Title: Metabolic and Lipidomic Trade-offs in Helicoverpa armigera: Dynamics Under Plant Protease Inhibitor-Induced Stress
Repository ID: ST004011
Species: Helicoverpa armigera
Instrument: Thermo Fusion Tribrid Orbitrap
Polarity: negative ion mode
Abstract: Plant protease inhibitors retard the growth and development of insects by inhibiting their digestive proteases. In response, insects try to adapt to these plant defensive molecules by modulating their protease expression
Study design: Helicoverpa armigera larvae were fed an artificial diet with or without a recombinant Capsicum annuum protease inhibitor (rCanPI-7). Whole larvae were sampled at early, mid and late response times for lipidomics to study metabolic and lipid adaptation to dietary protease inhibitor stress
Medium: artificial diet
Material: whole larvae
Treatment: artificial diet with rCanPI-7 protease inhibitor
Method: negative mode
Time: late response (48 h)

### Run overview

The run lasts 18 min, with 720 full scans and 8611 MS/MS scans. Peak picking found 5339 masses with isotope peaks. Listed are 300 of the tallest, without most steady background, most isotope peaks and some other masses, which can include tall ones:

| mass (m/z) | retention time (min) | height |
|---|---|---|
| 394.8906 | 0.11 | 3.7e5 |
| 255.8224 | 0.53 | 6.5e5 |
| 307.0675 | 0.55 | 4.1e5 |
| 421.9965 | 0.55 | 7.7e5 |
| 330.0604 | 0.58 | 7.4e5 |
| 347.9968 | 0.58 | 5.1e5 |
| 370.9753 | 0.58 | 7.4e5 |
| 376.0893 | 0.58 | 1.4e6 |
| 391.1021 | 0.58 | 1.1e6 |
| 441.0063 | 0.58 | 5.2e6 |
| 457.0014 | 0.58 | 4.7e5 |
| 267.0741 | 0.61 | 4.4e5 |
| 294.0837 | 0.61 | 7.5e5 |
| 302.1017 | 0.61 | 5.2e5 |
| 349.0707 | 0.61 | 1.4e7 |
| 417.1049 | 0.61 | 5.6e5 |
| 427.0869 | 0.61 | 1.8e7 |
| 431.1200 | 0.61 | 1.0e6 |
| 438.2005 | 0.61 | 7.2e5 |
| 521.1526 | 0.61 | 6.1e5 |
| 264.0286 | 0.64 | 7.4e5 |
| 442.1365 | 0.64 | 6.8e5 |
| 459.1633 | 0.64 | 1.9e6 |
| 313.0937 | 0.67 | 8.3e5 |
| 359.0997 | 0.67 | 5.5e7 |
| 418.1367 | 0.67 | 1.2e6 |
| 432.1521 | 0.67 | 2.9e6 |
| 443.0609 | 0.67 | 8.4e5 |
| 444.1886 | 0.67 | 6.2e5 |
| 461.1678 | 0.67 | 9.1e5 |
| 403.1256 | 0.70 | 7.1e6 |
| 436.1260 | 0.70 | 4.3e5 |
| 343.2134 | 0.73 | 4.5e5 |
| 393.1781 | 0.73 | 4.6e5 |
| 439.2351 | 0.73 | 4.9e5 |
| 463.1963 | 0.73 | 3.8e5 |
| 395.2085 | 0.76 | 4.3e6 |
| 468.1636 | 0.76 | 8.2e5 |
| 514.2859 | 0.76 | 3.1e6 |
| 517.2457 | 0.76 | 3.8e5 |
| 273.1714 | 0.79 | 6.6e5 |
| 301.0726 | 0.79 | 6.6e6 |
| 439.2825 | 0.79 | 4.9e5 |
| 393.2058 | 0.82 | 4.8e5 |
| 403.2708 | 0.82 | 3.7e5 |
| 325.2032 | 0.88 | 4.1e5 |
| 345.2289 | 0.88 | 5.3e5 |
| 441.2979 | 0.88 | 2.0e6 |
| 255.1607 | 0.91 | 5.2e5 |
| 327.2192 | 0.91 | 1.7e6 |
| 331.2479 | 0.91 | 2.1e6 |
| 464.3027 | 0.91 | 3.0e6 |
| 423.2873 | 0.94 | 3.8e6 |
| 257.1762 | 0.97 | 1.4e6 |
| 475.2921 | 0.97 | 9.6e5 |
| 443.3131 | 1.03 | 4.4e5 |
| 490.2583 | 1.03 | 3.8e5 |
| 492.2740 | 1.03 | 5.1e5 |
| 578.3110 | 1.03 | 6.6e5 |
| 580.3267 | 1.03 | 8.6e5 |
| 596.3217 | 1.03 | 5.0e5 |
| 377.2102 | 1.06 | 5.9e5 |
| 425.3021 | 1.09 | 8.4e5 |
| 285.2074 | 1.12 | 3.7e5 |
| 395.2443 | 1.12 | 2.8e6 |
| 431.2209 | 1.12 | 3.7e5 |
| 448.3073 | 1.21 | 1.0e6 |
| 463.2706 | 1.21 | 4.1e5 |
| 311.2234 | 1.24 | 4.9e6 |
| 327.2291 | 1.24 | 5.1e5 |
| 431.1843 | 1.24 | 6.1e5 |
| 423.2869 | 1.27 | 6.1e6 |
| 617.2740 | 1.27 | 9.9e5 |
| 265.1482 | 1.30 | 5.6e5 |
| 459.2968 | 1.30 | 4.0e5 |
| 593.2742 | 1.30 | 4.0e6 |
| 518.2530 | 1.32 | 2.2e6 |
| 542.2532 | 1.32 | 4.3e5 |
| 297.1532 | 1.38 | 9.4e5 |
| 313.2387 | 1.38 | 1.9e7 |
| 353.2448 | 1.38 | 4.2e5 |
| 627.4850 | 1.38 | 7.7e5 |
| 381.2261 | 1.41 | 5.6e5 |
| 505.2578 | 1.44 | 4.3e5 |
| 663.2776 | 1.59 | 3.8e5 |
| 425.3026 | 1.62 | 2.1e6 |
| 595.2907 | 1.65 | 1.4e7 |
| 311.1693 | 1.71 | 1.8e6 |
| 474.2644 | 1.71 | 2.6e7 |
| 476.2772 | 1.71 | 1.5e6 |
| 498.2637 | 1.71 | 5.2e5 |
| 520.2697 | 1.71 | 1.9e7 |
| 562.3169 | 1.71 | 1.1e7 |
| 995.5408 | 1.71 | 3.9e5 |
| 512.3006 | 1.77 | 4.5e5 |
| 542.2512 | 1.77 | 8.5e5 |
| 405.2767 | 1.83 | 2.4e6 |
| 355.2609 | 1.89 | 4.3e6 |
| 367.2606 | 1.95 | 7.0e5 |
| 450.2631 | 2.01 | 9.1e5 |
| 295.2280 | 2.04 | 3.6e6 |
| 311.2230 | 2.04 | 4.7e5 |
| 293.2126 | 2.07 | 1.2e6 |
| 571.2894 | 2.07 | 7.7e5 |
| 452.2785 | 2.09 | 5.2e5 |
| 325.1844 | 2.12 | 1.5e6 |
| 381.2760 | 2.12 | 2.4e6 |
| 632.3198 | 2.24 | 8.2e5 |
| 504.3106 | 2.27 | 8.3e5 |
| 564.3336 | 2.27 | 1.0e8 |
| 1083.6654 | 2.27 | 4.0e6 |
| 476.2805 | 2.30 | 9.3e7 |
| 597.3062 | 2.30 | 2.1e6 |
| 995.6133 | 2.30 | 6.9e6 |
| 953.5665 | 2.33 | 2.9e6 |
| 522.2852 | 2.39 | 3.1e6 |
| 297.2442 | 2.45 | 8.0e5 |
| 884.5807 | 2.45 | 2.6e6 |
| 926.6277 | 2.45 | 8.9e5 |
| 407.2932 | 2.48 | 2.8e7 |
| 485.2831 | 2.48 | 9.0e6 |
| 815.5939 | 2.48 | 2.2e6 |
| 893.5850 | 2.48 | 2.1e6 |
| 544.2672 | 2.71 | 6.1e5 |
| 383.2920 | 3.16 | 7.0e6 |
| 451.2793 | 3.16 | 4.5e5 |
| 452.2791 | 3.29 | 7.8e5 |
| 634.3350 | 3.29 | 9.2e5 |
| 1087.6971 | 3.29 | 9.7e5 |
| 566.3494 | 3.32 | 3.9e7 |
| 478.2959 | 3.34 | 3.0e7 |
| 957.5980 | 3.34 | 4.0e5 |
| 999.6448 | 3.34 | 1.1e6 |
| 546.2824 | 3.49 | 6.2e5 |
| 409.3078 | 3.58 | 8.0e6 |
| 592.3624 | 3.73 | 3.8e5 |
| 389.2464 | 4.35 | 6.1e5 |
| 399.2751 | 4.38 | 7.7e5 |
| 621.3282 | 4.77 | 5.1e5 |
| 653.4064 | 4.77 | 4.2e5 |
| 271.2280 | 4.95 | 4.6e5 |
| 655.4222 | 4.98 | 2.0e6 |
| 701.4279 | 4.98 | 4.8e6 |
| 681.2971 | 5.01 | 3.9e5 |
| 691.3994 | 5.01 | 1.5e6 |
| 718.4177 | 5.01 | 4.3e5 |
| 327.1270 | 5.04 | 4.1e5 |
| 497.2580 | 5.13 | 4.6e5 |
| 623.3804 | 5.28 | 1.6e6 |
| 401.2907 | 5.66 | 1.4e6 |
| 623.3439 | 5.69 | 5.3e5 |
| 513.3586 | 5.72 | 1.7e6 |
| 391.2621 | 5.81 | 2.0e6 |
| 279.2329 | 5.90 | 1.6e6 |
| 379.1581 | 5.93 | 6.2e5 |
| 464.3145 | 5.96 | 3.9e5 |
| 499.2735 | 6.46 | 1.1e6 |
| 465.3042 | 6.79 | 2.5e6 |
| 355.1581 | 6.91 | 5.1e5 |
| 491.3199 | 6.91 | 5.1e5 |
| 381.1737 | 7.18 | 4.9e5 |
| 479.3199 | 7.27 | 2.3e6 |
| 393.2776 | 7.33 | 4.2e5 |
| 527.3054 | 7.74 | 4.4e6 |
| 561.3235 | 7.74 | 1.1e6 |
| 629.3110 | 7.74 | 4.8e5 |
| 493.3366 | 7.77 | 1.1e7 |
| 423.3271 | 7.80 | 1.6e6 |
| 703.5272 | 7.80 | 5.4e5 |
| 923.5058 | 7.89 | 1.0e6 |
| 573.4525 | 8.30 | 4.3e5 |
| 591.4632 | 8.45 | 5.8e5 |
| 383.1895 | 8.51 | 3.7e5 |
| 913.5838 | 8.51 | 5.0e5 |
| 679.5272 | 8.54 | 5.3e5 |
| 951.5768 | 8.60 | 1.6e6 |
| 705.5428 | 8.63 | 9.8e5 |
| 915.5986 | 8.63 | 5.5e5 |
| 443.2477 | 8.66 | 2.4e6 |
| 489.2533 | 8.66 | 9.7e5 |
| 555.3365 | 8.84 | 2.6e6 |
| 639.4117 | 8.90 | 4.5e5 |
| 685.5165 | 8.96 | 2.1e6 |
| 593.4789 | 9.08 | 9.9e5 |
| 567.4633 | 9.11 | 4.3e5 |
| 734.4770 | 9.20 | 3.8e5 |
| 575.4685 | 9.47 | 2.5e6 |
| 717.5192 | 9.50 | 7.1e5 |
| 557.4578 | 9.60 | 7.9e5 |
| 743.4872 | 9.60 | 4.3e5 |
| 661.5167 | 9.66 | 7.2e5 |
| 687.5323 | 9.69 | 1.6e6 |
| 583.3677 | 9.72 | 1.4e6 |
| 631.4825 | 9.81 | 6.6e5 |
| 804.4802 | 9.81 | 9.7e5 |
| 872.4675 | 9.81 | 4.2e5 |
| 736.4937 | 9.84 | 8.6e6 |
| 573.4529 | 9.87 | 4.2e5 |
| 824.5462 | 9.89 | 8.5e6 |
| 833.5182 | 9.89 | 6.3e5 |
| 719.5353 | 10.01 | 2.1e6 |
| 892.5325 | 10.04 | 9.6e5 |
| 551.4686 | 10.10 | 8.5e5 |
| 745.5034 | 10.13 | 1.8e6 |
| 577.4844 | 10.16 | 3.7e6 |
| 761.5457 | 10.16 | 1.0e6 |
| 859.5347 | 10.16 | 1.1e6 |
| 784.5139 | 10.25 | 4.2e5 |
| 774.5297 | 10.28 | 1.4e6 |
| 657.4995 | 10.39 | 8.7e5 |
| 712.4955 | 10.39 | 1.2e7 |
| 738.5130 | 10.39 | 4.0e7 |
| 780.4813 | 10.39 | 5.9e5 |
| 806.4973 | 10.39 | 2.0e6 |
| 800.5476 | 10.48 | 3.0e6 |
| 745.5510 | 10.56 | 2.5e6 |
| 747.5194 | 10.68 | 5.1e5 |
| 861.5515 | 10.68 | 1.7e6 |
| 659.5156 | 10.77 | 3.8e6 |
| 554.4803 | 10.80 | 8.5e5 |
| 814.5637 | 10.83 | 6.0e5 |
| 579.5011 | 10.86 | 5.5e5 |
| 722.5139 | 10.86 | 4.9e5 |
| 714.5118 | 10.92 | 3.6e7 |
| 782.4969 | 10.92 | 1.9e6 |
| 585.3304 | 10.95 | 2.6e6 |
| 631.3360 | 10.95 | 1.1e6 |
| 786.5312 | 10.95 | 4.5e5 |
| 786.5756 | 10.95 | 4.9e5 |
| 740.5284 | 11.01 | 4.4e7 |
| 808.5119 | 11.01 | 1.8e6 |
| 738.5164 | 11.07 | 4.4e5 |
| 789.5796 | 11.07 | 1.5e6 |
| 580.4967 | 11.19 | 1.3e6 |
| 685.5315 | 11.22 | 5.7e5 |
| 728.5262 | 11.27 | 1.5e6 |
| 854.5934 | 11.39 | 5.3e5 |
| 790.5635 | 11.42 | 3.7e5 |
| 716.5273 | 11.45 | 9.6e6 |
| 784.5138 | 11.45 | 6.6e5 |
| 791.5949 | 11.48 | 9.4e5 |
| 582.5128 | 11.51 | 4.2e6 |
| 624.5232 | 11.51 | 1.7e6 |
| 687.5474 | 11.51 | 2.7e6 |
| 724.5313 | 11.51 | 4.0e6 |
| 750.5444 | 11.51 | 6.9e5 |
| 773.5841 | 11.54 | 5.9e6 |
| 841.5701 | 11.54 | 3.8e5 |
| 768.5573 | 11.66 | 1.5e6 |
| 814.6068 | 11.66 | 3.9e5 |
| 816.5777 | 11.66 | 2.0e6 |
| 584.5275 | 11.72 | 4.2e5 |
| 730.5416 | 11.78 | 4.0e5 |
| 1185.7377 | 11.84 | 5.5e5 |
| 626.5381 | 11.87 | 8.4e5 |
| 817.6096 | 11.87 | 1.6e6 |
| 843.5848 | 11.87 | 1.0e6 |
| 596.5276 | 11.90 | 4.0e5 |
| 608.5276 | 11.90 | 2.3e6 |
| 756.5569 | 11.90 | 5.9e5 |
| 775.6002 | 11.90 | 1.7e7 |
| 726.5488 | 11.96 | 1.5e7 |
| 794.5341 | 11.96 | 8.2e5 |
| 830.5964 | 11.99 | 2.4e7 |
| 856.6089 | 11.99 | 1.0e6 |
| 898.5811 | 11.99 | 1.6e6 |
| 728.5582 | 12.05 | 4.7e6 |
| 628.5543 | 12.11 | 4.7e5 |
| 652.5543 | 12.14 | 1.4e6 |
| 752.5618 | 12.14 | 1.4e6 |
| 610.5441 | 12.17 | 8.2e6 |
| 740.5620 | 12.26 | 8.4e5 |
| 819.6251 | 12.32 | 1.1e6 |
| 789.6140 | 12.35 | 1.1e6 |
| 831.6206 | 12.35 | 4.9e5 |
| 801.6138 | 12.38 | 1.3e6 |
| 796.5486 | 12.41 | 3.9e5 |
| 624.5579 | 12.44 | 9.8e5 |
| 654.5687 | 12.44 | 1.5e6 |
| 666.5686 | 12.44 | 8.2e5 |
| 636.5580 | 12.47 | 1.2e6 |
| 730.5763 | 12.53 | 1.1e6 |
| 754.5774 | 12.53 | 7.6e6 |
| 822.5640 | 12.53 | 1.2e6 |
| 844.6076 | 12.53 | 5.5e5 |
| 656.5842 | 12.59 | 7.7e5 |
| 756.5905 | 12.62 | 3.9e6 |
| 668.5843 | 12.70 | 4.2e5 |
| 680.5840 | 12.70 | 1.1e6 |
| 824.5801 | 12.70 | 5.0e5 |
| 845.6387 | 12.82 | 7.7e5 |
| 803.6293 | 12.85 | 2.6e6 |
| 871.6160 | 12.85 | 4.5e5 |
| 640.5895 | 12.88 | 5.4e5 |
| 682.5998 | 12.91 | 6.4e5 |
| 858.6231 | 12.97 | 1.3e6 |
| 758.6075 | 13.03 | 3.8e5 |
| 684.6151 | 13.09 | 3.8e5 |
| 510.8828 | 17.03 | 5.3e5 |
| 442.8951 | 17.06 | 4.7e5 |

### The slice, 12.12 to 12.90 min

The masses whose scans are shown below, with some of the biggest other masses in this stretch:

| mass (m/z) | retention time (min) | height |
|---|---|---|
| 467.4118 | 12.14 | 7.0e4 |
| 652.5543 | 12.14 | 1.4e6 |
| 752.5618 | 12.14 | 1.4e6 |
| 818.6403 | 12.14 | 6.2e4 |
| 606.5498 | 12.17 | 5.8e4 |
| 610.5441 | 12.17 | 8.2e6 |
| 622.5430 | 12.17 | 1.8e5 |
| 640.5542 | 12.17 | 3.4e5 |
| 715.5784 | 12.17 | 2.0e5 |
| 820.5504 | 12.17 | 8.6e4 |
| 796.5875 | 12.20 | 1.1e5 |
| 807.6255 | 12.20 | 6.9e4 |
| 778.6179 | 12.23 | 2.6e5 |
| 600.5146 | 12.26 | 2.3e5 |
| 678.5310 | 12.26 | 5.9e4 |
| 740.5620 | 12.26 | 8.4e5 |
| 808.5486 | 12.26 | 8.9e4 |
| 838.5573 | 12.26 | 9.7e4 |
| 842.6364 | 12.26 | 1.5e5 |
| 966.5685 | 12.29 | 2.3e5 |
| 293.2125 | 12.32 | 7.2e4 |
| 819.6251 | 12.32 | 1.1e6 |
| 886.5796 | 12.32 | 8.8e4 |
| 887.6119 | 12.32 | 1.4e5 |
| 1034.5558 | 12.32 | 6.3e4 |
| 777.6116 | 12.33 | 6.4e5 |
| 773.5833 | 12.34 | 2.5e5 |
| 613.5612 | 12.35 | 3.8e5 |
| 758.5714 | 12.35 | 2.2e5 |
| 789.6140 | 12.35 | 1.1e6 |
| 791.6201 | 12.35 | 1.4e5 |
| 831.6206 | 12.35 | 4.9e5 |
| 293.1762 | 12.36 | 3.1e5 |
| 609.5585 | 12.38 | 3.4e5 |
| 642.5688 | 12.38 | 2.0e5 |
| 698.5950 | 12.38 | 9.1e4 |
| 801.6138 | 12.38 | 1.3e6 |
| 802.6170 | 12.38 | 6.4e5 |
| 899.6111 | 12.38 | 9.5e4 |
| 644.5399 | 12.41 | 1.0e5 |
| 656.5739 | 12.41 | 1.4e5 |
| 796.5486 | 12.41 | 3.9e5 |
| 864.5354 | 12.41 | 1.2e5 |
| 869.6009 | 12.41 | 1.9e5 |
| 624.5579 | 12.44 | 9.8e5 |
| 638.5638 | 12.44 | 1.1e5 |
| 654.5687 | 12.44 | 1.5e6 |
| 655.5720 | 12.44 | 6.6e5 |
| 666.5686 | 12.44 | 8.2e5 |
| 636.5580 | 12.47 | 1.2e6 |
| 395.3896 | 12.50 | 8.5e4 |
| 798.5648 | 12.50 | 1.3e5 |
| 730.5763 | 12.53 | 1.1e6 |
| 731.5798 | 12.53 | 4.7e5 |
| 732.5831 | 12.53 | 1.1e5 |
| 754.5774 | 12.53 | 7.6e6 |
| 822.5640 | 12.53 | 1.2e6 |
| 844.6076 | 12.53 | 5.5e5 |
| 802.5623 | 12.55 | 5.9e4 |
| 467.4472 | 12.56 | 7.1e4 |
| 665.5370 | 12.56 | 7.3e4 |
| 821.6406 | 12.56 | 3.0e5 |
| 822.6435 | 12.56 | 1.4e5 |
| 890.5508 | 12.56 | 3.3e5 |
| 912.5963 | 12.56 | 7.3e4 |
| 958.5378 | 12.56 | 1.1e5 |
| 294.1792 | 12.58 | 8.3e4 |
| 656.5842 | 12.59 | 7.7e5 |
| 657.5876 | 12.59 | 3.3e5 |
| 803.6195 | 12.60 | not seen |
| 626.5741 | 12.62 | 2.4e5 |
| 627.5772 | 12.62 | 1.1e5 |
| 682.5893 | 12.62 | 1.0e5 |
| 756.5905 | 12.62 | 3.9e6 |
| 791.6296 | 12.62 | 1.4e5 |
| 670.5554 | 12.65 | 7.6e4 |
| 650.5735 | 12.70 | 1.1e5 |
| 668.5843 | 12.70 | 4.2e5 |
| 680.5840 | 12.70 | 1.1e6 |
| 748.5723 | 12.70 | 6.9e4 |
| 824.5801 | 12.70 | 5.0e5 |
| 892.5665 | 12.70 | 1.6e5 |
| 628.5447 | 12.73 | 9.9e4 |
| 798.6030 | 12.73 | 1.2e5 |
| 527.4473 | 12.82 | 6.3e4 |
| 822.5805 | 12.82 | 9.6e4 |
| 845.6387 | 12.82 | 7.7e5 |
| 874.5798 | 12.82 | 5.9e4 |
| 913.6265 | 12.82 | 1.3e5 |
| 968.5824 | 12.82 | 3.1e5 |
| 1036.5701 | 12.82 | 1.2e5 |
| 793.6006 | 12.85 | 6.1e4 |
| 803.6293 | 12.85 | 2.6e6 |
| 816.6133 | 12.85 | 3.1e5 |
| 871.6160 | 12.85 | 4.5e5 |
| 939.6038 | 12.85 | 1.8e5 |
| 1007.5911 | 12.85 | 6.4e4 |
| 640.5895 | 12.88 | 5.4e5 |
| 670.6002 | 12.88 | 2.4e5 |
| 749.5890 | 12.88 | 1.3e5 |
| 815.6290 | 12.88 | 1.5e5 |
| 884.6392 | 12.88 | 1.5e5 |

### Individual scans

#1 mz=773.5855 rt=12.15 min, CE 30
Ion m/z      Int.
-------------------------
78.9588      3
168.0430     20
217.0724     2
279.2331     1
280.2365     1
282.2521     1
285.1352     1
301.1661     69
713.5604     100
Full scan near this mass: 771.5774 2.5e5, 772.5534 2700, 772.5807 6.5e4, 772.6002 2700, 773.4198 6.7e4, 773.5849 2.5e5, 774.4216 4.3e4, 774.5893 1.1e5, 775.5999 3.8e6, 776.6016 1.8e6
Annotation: [M+HCOO]- of SM 36:2;O2, C41H81N2O6P (rule-based lipid annotation).
Peak assignments:
713.5604: C40H78N2O6P- (C2H4O2 lost)
168.0430: C4H11NO4P-

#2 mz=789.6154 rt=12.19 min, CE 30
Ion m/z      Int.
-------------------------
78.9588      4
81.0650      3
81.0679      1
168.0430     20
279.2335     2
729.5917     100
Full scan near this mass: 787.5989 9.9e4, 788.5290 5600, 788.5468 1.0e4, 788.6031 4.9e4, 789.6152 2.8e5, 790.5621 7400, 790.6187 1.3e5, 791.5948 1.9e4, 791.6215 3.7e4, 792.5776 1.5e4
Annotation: Lipid: SM 37:1;O2 (C42H85N2O6P, [M+HCOO]-).
Peak assignments:
729.5917: C41H82N2O6P- (C2H4O2 lost)
168.0430: C4H11NO4P-
78.9588: O3P-

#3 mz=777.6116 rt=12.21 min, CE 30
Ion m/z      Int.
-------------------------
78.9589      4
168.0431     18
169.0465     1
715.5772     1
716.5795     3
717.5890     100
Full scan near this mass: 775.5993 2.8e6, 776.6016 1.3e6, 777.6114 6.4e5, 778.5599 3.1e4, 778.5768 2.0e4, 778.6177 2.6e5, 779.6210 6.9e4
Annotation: Level 3: SM 36:0;O2 | C41H85N2O6P | [M+HCOO]-.
Peak assignments:
717.5890: C40H82N2O6P- (C2H4O2 lost)
168.0431: C4H11NO4P-

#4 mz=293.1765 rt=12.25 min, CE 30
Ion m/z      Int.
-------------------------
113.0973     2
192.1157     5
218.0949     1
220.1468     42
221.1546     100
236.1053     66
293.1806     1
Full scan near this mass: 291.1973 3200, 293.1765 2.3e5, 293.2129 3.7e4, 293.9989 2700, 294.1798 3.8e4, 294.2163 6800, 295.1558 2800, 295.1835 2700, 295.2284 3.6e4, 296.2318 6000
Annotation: C17H25O4-; most likely C17H26O4 as [M-H]-. No structure assigned.
Peak assignments:
236.1053: C13H16O4-•
221.1546: C14H21O2- (C3H4O2 lost)
220.1468: C14H20O2-•
Structure candidates for C17H26O4 [M-H]-, most likely first:
CC(C)(C)C1=CC(O)(CCC(=O)O)C=C(C(C)(C)C)C1=O (0.36)
CCOC(=O)C1=CC(O)(C(C)(C)C)C(=O)C(C(C)(C)C)=C1 (0.04)
(3,5-ditert-butyl-4-hydroxyphenyl) 3-hydroxypropanoate, CC(C)(C)c1cc(OC(=O)CCO)cc(C(C)(C)C)c1O (0.04)
other (0.56)

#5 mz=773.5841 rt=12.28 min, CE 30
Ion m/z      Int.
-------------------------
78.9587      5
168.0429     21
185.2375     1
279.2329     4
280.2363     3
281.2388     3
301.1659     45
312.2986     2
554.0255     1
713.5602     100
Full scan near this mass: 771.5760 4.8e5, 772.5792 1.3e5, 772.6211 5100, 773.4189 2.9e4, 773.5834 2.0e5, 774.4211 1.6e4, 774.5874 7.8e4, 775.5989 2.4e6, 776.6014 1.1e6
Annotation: Fragments are those of a sphingomyelin. Mass fits SM 36:2;O2, C41H81N2O6P, as [M+HCOO]-.
Peak assignments:
713.5602: C40H78N2O6P- (C2H4O2 lost)
279.2329: C18H31O2-
168.0429: C4H11NO4P-
78.9587: O3P-

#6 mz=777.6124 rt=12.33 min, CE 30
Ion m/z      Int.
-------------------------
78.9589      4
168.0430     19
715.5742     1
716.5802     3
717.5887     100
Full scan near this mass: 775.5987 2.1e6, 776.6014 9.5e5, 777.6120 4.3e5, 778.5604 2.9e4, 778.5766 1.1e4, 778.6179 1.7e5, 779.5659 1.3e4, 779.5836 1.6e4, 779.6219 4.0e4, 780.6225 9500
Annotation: sphingomyelin; SM 36:0;O2; C41H85N2O6P; [M+HCOO]-.
Peak assignments:
717.5887: C40H82N2O6P- (C2H4O2 lost)
168.0430: C4H11NO4P-

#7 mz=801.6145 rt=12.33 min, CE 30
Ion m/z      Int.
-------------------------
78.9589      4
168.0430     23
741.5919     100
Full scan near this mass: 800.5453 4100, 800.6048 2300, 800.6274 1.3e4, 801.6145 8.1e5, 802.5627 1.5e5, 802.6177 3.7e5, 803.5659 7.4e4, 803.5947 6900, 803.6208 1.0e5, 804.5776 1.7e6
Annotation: C44H86N2O8P-; most likely C43H85N2O6P as [M+HCOO]-. No structure assigned. Class: Sphingolipids.
Peak assignments:
741.5919: C42H82N2O6P- (C2H4O2 lost)
168.0430: C4H11NO4P-
78.9589: O3P-

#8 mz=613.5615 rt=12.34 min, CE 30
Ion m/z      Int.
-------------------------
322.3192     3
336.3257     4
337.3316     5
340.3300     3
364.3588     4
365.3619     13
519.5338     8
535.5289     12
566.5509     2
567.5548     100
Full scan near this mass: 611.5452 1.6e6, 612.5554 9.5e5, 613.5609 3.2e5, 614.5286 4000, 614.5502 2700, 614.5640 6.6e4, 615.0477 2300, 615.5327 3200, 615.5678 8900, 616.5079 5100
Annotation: Likely inorganic or metal-containing ion.

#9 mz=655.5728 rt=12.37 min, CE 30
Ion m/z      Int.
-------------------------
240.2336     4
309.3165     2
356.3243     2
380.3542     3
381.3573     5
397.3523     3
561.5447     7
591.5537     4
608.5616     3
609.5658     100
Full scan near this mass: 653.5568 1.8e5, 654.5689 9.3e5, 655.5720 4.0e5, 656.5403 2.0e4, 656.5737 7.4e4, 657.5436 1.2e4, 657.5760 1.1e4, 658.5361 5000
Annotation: Likely inorganic or metal-containing ion.

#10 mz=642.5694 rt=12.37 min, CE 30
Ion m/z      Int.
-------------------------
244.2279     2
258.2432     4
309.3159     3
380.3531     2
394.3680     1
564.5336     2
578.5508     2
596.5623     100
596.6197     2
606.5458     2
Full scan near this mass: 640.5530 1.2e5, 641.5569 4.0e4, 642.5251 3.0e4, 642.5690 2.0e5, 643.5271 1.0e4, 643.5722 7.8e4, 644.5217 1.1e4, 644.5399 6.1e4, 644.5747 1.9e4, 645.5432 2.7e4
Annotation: The ion is C38H76NO6-.
Peak assignments:
596.5623: C37H74NO4- (CH2O2 lost)
258.2432: C15H32NO2-

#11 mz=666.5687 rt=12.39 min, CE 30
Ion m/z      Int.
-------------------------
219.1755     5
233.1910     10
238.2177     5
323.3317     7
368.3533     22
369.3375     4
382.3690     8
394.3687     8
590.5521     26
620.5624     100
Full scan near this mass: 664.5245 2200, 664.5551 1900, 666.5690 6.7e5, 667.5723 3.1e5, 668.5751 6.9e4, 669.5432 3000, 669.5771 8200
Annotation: The ion is C40H76NO6-. Class: Fatty Acyls.
Peak assignments:
620.5624: C39H74NO4- (CH2O2 lost)
590.5521: C38H72NO3- (C2H4O3 lost)
394.3687: C25H48NO2-
382.3690: C24H48NO2-
369.3375: C23H45O3-
368.3533: C23H46NO2-
323.3317: C22H43O-
238.2177: C15H28NO-
233.1910: C16H25O-
219.1755: C15H23O-

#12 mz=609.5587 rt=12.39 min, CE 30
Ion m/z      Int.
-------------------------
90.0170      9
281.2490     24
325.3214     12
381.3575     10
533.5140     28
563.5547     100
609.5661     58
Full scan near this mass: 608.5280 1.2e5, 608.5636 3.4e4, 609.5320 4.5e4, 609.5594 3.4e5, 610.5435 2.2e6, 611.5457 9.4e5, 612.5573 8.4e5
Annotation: Losses from the precursor: CH2O2 to 563.5547. Ranked ion formulas (unconfirmed): C37H73N2O4- 0.73; C42H73O2- 0.16. Under C37H73N2O4-: assigned ions: 563.5547 C36H71N2O2-, 325.3214 C20H41N2O-, 281.2490 C18H33O2-.

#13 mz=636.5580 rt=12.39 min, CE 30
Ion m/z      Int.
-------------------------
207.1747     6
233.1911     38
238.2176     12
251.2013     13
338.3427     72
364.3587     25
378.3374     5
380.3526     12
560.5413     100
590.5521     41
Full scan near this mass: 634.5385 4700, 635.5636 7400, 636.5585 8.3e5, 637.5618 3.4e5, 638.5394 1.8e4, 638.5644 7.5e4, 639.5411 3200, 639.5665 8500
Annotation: The ion is C39H74NO5-.
Peak assignments:
590.5521: C38H72NO3- (CH2O2 lost)
560.5413: C37H70NO2- (C2H4O3 lost)
380.3526: C24H46NO2-
378.3374: C24H44NO2-
364.3587: C24H46NO-
338.3427: C22H44NO-
251.2013: C16H27O2-
238.2176: C15H28NO-
233.1911: C16H25O-
207.1747: C14H23O-

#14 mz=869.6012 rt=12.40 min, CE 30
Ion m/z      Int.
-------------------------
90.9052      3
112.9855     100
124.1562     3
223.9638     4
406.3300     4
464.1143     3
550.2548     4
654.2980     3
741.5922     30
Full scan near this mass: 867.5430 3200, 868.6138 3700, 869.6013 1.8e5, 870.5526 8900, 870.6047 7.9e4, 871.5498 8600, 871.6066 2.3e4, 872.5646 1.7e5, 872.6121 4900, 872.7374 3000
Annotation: Appears at about the same time as scan 7, and the two masses fit one molecule, C43H85N2O6P, as [M+HCOO]- there and [M+HCOO+HCOONa]- here. So this ion is probably C45H87N2NaO10P-.
Peak assignments:
112.9855: C2H2NaO4-

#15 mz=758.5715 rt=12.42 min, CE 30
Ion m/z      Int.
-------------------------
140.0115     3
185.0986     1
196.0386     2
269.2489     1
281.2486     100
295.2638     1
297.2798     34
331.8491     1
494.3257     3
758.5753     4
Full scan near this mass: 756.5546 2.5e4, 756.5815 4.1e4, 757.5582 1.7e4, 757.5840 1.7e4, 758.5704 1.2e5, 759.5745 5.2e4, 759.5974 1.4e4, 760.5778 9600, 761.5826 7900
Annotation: Fragments are those of a phosphatidylethanolamine. Mass fits PE 18:1_19:0, C42H82NO8P, as [M-H]-.
Peak assignments:
758.5753: C42H81NO8P- (precursor)
297.2798: C19H37O2-
281.2486: C18H33O2-

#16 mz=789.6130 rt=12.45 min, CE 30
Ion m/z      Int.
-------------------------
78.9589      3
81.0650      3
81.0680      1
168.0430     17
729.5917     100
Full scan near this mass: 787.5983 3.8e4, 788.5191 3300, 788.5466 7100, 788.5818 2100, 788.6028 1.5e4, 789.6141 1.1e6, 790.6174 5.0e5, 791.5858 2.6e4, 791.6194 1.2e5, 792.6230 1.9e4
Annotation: SM 37:1;O2, C42H85N2O6P, [M+HCOO]-; sphingomyelin by its class-specific fragments.
Peak assignments:
729.5917: C41H82N2O6P- (C2H4O2 lost)
168.0430: C4H11NO4P-

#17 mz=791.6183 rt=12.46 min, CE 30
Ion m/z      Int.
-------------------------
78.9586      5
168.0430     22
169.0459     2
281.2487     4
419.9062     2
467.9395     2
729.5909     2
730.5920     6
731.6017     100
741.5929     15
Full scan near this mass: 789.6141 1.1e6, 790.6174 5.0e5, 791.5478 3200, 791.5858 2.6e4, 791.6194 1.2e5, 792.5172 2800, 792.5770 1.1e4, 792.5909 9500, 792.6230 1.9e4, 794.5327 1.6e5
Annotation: Best ion formula, uncertain: C43H86N2O8P-. What was isolated is the M+2 isotope of that ion.

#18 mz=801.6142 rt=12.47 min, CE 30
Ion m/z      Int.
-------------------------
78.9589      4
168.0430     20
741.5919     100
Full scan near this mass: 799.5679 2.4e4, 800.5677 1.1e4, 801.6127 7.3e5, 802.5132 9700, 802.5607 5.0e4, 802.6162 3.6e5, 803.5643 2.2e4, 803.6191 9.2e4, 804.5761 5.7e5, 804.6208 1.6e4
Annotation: C44H86N2O8P-; most likely C43H85N2O6P as [M+HCOO]-. No structure assigned.
Peak assignments:
741.5919: C42H82N2O6P- (C2H4O2 lost)
168.0430: C4H11NO4P-

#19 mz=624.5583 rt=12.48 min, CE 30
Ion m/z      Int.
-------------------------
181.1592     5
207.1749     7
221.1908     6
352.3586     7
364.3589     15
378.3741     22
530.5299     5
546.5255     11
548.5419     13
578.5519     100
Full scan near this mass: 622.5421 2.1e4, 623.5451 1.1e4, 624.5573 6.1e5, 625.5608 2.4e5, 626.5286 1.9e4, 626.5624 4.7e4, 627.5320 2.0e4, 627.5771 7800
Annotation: The ion is C38H74NO5-.
Peak assignments:
578.5519: C37H72NO3- (CH2O2 lost)
548.5419: C36H70NO2- (C2H4O3 lost)
546.5255: C36H68NO2- (C2H6O3 lost)
530.5299: C36H68NO- (C2H6O4 lost)
378.3741: C25H48NO-
364.3589: C24H46NO-
352.3586: C23H46NO-
221.1908: C15H25O-
207.1749: C14H23O-
181.1592: C12H21O-

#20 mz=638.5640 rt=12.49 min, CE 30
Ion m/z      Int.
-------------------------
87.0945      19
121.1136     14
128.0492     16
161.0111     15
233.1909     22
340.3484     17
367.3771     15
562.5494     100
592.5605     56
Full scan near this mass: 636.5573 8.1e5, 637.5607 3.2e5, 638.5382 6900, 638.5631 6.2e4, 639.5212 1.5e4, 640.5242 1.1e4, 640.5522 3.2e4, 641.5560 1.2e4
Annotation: Best ion formula, uncertain: C39H74NO5-. What was isolated is the M+2 isotope of that ion.

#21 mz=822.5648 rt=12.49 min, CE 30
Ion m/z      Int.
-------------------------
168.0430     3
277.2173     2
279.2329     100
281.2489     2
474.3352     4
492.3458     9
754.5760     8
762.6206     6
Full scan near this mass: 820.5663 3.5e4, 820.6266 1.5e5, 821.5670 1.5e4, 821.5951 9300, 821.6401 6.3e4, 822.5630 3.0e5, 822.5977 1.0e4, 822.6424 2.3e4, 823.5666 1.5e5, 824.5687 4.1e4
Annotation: Likely the lipid PE O-38:3 (C43H82NO7P, [M-H+HCOONa]-). This ion alone may not settle the call.
Peak assignments:
279.2329: C18H31O2-

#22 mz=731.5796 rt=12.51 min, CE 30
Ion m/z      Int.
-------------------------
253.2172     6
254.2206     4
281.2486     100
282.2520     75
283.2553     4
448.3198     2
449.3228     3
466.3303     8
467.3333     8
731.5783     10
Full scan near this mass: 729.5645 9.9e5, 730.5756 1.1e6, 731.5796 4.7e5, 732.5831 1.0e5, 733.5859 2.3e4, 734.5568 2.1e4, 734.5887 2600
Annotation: Likely the lipid PE O-36:1 (C41H82NO7P, [M-H]-). What was isolated is the M+1 isotope of that ion.

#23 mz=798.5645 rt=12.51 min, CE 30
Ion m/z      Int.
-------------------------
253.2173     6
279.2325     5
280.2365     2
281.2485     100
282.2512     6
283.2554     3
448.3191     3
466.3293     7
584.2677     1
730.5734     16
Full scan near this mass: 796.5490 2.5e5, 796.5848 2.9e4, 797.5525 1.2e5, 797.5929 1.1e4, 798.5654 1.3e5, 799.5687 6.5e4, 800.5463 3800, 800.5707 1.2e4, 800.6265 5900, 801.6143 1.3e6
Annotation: The ion is C42H82NNaO9P-. This ion alone may not settle the call.
Peak assignments:
466.3293: C23H49NO6P-
281.2485: C18H33O2-
253.2173: C16H29O2-

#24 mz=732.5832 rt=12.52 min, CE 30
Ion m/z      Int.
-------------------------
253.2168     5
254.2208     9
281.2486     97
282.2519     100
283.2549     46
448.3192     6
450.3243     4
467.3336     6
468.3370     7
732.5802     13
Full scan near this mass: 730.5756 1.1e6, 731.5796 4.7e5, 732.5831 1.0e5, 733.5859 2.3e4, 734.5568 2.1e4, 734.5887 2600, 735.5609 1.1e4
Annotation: Best ion formula, uncertain: C41H81NO7P-. What was isolated is the M+2 isotope of that ion.

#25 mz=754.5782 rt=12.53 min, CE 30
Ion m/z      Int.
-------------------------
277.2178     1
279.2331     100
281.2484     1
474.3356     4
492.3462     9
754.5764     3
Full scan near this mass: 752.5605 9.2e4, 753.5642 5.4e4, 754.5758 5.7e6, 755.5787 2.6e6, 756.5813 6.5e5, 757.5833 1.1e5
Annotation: Elutes with scan 21, and together they fit one molecule, C43H82NO7P, as [M-H+HCOONa]- there and [M-H]- here. That would make the ion C43H81NO7P-.
Peak assignments:
754.5764: C43H81NO7P- (precursor)
492.3462: C25H51NO6P-
279.2331: C18H31O2-

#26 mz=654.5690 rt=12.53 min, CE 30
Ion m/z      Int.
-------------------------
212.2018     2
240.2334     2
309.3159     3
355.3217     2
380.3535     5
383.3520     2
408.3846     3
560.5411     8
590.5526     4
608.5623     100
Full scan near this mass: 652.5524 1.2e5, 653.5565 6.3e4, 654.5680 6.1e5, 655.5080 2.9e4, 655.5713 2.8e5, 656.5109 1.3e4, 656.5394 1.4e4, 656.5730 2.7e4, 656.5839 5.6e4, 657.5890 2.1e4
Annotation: The ion is C39H76NO6-.
Peak assignments:
608.5623: C38H74NO4- (CH2O2 lost)
560.5411: C37H70NO2- (C2H6O4 lost)
380.3535: C24H46NO2-

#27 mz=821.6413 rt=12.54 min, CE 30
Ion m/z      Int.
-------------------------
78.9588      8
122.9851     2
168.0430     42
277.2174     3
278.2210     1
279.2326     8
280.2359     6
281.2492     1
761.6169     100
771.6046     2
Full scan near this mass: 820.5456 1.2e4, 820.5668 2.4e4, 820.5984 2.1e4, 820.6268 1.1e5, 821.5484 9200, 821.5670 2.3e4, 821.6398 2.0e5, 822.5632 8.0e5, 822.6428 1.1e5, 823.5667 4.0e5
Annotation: Likely the lipid SM 38:0;O3 (C43H89N2O7P, [M+HCOO]-).
Peak assignments:
761.6169: C42H86N2O7P- (C2H4O2 lost)
279.2326: C18H31O2-
168.0430: C4H11NO4P-
78.9588: O3P-

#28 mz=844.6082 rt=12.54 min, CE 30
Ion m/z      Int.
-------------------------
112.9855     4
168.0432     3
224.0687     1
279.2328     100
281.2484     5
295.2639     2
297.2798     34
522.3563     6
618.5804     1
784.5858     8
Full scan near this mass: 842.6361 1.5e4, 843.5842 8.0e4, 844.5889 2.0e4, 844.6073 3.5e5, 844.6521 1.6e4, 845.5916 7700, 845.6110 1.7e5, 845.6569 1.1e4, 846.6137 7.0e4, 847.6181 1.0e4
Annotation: PC 18:2_19:0, C45H86NO8P, [M+HCOO]-; phosphatidylcholine by its class-specific fragments. Chain lengths come from the fragments; sn-positions and double-bond positions are open.
Peak assignments:
784.5858: C44H83NO8P- (C2H4O2 lost)
522.3563: C26H53NO7P-
297.2798: C19H37O2-
281.2484: C18H33O2-
279.2328: C18H31O2-

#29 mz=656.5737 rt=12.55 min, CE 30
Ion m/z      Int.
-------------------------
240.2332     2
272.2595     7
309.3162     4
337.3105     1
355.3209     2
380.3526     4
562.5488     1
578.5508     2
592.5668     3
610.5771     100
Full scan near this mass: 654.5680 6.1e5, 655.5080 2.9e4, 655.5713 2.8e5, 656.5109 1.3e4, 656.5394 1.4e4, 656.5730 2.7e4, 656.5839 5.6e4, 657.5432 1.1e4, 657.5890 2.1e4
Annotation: Likely inorganic or metal-containing ion. The spectrum may be mixed.

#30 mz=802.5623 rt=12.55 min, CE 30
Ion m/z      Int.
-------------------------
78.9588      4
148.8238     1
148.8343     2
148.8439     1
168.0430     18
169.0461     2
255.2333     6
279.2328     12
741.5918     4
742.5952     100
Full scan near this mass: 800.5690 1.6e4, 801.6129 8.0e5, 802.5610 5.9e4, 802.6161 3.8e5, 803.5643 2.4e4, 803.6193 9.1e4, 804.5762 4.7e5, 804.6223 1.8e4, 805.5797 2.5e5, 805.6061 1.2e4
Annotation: Best ion formula, uncertain: C43H81NO10P-. Much of the strong signal is not assigned to this ion. The spectrum may be mixed.

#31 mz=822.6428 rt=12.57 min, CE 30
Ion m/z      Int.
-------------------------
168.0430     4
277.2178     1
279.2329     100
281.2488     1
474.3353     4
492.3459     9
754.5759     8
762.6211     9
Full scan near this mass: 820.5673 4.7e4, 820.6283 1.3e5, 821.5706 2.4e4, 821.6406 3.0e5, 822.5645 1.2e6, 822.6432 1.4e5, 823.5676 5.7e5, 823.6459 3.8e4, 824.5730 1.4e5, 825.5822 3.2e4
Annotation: Likely the lipid SM 38:0;O3 (C43H89N2O7P, [M+HCOO]-). What was isolated is the M+1 isotope of that ion. The spectrum may be mixed.

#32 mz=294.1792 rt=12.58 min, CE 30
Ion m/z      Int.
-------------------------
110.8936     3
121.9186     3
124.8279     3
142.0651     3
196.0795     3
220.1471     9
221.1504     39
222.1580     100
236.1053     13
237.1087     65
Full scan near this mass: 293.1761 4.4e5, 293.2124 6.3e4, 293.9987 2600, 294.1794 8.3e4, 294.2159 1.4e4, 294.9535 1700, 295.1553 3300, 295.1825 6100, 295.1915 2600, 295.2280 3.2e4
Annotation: The ion is C17H25O4-. What was isolated is the M+1 isotope of that ion.

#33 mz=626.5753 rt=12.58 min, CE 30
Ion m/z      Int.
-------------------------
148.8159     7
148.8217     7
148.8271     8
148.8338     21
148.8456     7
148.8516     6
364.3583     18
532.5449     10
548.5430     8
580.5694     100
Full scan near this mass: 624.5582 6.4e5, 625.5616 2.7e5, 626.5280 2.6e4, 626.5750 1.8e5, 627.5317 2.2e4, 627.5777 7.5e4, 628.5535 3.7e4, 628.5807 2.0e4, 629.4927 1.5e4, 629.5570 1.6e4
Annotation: The ion is C38H76NO5-. This scan alone may not settle the call.
Peak assignments:
580.5694: C37H74NO3- (CH2O2 lost)
548.5430: C36H70NO2- (C2H6O3 lost)
532.5449: C36H70NO- (C2H6O4 lost)
364.3583: C24H46NO-

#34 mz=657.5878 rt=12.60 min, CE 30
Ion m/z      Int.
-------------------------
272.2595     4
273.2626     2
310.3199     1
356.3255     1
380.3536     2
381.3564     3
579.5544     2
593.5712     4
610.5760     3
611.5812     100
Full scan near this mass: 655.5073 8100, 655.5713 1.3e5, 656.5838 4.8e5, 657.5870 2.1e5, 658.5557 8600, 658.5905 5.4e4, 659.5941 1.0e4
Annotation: The ion is C39H78NO6-. What was isolated is the M+1 isotope of that ion.

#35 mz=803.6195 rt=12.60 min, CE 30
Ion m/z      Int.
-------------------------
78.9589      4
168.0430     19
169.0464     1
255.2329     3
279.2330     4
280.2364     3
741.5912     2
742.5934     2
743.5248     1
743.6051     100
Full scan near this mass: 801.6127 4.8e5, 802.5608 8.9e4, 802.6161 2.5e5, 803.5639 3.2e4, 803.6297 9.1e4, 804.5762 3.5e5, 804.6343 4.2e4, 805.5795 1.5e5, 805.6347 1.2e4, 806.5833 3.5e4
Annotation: Likely the lipid SM 38:2;O2 (C43H85N2O6P, [M+HCOO]-). What was isolated is the M+2 isotope of that ion.

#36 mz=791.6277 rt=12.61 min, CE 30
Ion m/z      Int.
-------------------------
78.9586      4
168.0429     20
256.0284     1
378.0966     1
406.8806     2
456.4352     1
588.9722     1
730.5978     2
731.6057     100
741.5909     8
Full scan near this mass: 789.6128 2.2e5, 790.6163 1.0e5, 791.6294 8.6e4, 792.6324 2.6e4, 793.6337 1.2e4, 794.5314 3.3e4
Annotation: SM 37:0;O2, C42H87N2O6P, [M+HCOO]-; sphingomyelin by its class-specific fragments.
Peak assignments:
741.5909: C42H82N2O6P-
731.6057: C41H84N2O6P- (C2H4O2 lost)
168.0429: C4H11NO4P-
78.9586: O3P-

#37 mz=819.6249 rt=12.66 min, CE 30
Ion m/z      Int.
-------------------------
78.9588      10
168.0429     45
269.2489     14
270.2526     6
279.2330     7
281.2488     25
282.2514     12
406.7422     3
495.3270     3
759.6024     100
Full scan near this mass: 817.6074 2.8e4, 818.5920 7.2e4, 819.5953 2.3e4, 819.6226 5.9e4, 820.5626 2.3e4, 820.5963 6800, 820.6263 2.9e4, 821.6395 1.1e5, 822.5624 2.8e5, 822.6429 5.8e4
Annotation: Tentatively the lipid SM 38:1;O3 (C43H87N2O7P, [M+HCOO]-).
Peak assignments:
759.6024: C42H84N2O7P- (C2H4O2 lost)
281.2488: C18H33O2-
279.2330: C18H31O2-
269.2489: C17H33O2-
168.0429: C4H11NO4P-
78.9588: O3P-

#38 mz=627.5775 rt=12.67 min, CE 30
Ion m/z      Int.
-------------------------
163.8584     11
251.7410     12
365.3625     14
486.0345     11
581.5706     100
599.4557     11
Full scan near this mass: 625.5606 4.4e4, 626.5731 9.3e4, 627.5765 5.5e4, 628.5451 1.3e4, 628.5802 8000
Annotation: Likely inorganic or metal-containing ion.

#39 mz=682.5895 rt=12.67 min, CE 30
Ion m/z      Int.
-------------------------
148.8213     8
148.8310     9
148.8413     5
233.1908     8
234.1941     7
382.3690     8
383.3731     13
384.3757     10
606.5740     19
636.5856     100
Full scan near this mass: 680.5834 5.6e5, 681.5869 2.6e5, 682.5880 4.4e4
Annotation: Best ion formula, uncertain: C41H78NO6-. What was isolated is the M+2 isotope of that ion.

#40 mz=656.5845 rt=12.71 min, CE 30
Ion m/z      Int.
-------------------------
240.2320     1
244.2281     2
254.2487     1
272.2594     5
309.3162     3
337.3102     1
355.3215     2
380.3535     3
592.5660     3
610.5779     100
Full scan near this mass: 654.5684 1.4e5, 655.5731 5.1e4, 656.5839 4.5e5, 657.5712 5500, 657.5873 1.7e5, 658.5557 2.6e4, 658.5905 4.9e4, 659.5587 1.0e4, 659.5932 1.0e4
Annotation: The ion is C39H78NO6-. Class: Sphingolipids.
Peak assignments:
610.5779: C38H76NO4- (CH2O2 lost)
272.2594: C16H34NO2-

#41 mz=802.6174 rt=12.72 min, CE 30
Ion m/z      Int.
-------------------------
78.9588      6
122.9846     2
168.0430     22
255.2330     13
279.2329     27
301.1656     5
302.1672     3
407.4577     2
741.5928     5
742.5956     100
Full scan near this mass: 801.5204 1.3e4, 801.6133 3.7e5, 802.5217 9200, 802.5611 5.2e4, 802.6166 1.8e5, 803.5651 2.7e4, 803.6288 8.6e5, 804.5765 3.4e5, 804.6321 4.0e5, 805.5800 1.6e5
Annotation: Likely the lipid SM 38:2;O2 (C43H85N2O6P, [M+HCOO]-). What was isolated is the M+1 isotope of that ion.

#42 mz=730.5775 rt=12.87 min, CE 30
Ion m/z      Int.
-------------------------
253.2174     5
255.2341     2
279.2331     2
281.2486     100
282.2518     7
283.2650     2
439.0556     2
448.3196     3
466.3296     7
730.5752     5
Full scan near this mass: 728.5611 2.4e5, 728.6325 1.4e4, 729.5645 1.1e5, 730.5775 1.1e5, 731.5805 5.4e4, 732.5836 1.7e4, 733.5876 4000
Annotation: C41H81NO7P-; most likely C41H82NO7P as [M-H]-. No structure assigned.
Peak assignments:
730.5752: C41H81NO7P- (precursor)
466.3296: C23H49NO6P-
281.2486: C18H33O2-
253.2174: C16H29O2-

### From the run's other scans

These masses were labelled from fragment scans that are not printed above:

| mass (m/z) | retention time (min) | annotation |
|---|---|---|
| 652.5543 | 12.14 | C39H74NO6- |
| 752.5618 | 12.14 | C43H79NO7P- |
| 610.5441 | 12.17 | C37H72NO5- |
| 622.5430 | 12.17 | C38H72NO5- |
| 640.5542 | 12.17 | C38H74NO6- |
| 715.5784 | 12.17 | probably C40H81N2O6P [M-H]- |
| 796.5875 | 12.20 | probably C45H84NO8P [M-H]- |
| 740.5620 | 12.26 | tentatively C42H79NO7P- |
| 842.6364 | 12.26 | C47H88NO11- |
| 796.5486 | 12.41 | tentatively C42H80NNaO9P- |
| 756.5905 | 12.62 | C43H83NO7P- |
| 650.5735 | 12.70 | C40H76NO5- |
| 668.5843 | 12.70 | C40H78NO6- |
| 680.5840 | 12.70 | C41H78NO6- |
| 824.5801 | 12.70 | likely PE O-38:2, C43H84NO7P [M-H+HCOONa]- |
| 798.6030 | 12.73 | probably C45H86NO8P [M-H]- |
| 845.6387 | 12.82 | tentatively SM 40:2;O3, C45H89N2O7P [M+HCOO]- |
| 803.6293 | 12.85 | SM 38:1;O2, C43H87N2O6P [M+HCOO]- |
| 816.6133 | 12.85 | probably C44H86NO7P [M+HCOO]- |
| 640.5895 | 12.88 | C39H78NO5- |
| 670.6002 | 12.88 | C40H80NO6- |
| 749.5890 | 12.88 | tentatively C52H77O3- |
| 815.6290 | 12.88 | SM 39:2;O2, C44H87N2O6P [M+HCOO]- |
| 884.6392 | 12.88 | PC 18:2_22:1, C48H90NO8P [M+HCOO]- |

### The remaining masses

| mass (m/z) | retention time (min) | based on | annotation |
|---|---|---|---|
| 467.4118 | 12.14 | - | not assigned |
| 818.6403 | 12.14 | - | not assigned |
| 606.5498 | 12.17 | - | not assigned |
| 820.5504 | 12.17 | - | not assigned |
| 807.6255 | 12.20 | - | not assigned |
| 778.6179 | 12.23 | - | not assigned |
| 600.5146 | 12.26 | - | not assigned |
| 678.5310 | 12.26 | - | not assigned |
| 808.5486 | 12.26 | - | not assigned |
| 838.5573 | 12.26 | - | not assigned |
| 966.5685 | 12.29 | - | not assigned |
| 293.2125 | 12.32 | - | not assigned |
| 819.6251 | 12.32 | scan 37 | tentatively SM 38:1;O3, C43H87N2O7P [M+HCOO]- |
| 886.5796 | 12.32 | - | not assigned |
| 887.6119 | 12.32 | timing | probably [M+HCOO+HCOONa]- of the molecule that gives 819.6251 (tentatively SM 38:1;O3) |
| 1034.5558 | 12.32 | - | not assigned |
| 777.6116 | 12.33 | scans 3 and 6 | SM 36:0;O2, C41H85N2O6P [M+HCOO]- |
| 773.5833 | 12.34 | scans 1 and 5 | SM 36:2;O2, C41H81N2O6P [M+HCOO]- |
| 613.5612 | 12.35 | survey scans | probably an isotope peak of 612.5574 |
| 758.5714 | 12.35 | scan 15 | PE 18:1_19:0, C42H82NO8P [M-H]- |
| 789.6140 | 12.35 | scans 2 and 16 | SM 37:1;O2, C42H85N2O6P [M+HCOO]- |
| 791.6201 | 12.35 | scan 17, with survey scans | probably an isotope peak of 789.6140 |
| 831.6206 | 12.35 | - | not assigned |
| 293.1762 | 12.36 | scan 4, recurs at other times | probably C17H26O4 [M-H]- (perhaps background, or a peak's tail) |
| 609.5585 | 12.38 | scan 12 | not assigned |
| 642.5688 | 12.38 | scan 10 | C38H76NO6- |
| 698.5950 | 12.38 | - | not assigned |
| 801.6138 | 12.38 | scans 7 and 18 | probably C43H85N2O6P [M+HCOO]- |
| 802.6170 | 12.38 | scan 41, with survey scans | probably an isotope peak of 801.6138 |
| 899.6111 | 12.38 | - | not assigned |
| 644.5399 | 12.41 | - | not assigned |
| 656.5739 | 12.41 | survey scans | probably an isotope peak of 654.5687 |
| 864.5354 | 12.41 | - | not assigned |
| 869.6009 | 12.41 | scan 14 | tentatively C45H87N2NaO10P- |
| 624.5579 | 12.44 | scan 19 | C38H74NO5- |
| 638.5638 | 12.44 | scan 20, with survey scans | probably an isotope peak of 636.5580 |
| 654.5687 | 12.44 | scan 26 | C39H76NO6- |
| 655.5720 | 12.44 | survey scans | probably an isotope peak of 654.5687 |
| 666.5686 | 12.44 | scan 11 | C40H76NO6- |
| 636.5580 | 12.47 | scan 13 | C39H74NO5- |
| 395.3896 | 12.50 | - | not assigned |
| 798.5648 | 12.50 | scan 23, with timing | probably [M-H+HCOONa]- of the molecule that gives 730.5763 (C41H82NO7P) |
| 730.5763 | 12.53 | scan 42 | probably C41H82NO7P [M-H]- |
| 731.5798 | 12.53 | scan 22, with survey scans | probably an isotope peak of 730.5763 |
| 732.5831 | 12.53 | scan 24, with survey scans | probably an isotope peak of 730.5763 |
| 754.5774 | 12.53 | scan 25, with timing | probably [M-H]- of the molecule that gives 822.5640 (likely PE O-38:3) |
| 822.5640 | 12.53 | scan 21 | likely PE O-38:3, C43H82NO7P [M-H+HCOONa]- |
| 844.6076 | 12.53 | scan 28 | PC 18:2_19:0, C45H86NO8P [M+HCOO]- |
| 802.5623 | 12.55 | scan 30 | tentatively C43H81NO10P- (the spectrum may be mixed) |
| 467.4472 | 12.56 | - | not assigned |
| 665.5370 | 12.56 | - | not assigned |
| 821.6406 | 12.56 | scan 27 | likely SM 38:0;O3, C43H89N2O7P [M+HCOO]- |
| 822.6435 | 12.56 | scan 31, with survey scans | probably an isotope peak of 821.6406 |
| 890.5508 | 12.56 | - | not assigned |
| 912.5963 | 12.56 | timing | probably [M+HCOO+HCOONa]- of the molecule that gives 844.6076 (PC 18:2_19:0) |
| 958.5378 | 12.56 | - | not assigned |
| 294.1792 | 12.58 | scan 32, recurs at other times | perhaps an isotope peak of C17H25O4- (perhaps background, or a peak's tail) |
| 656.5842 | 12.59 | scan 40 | C39H78NO6- |
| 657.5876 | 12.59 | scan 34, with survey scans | probably an isotope peak of 656.5842 |
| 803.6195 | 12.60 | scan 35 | perhaps an isotope peak of C44H86N2O8P- (not in the survey scan, so doubtful) |
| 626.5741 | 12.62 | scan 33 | probably C38H76NO5- |
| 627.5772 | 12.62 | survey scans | probably an isotope peak of 626.5741 |
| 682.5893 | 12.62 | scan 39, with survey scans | probably an isotope peak of 680.5840 |
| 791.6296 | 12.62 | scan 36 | SM 37:0;O2, C42H87N2O6P [M+HCOO]- |
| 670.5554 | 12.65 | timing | probably [M+Cl]- of the molecule that gives 680.5840 (C40H77NO4) |
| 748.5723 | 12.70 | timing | probably [M+HCOO+HCOONa]- of the molecule that gives 680.5840 (C40H77NO4) |
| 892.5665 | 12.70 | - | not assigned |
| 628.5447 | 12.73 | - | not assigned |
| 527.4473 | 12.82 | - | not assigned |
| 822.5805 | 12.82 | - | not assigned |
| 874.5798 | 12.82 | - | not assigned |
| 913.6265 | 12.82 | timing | probably [M+HCOO+HCOONa]- of the molecule that gives 845.6387 (tentatively SM 40:2;O3) |
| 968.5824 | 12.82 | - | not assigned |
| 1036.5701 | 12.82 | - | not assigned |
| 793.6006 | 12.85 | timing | probably [M+Cl]- of the molecule that gives 803.6293 (SM 38:1;O2) |
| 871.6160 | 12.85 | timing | probably [M+HCOO+HCOONa]- of the molecule that gives 803.6293 (SM 38:1;O2) |
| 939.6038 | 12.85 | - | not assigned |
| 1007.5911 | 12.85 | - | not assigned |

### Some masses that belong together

- At 12.32 min, 2 masses probably come from one molecule, tentatively SM 38:1;O3 (C43H87N2O7P): 819.6251 [M+HCOO]- and 887.6119 [M+HCOO+HCOONa]-.
- At 12.53 min, 2 masses probably come from one molecule, likely PE O-38:3 (C43H82NO7P): 822.5640 [M-H+HCOONa]- and 754.5774 [M-H]-.
- At 12.53 min, 2 masses probably come from one molecule, PC 18:2_19:0 (C45H86NO8P): 844.6076 [M+HCOO]- and 912.5963 [M+HCOO+HCOONa]-.
- At 12.53 min, 2 masses probably come from one molecule, C41H82NO7P: 730.5763 [M-H]- and 798.5648 [M-H+HCOONa]-.
- At 12.70 min, 3 masses probably come from one molecule, C40H77NO4: 680.5840 [M+HCOO]-, 670.5554 [M+Cl]- and 748.5723 [M+HCOO+HCOONa]-.
- At 12.82 min, 2 masses probably come from one molecule, tentatively SM 40:2;O3 (C45H89N2O7P): 845.6387 [M+HCOO]- and 913.6265 [M+HCOO+HCOONa]-.
- At 12.85 min, 3 masses probably come from one molecule, SM 38:1;O2 (C43H87N2O6P): 803.6293 [M+HCOO]-, 793.6006 [M+Cl]- and 871.6160 [M+HCOO+HCOONa]-.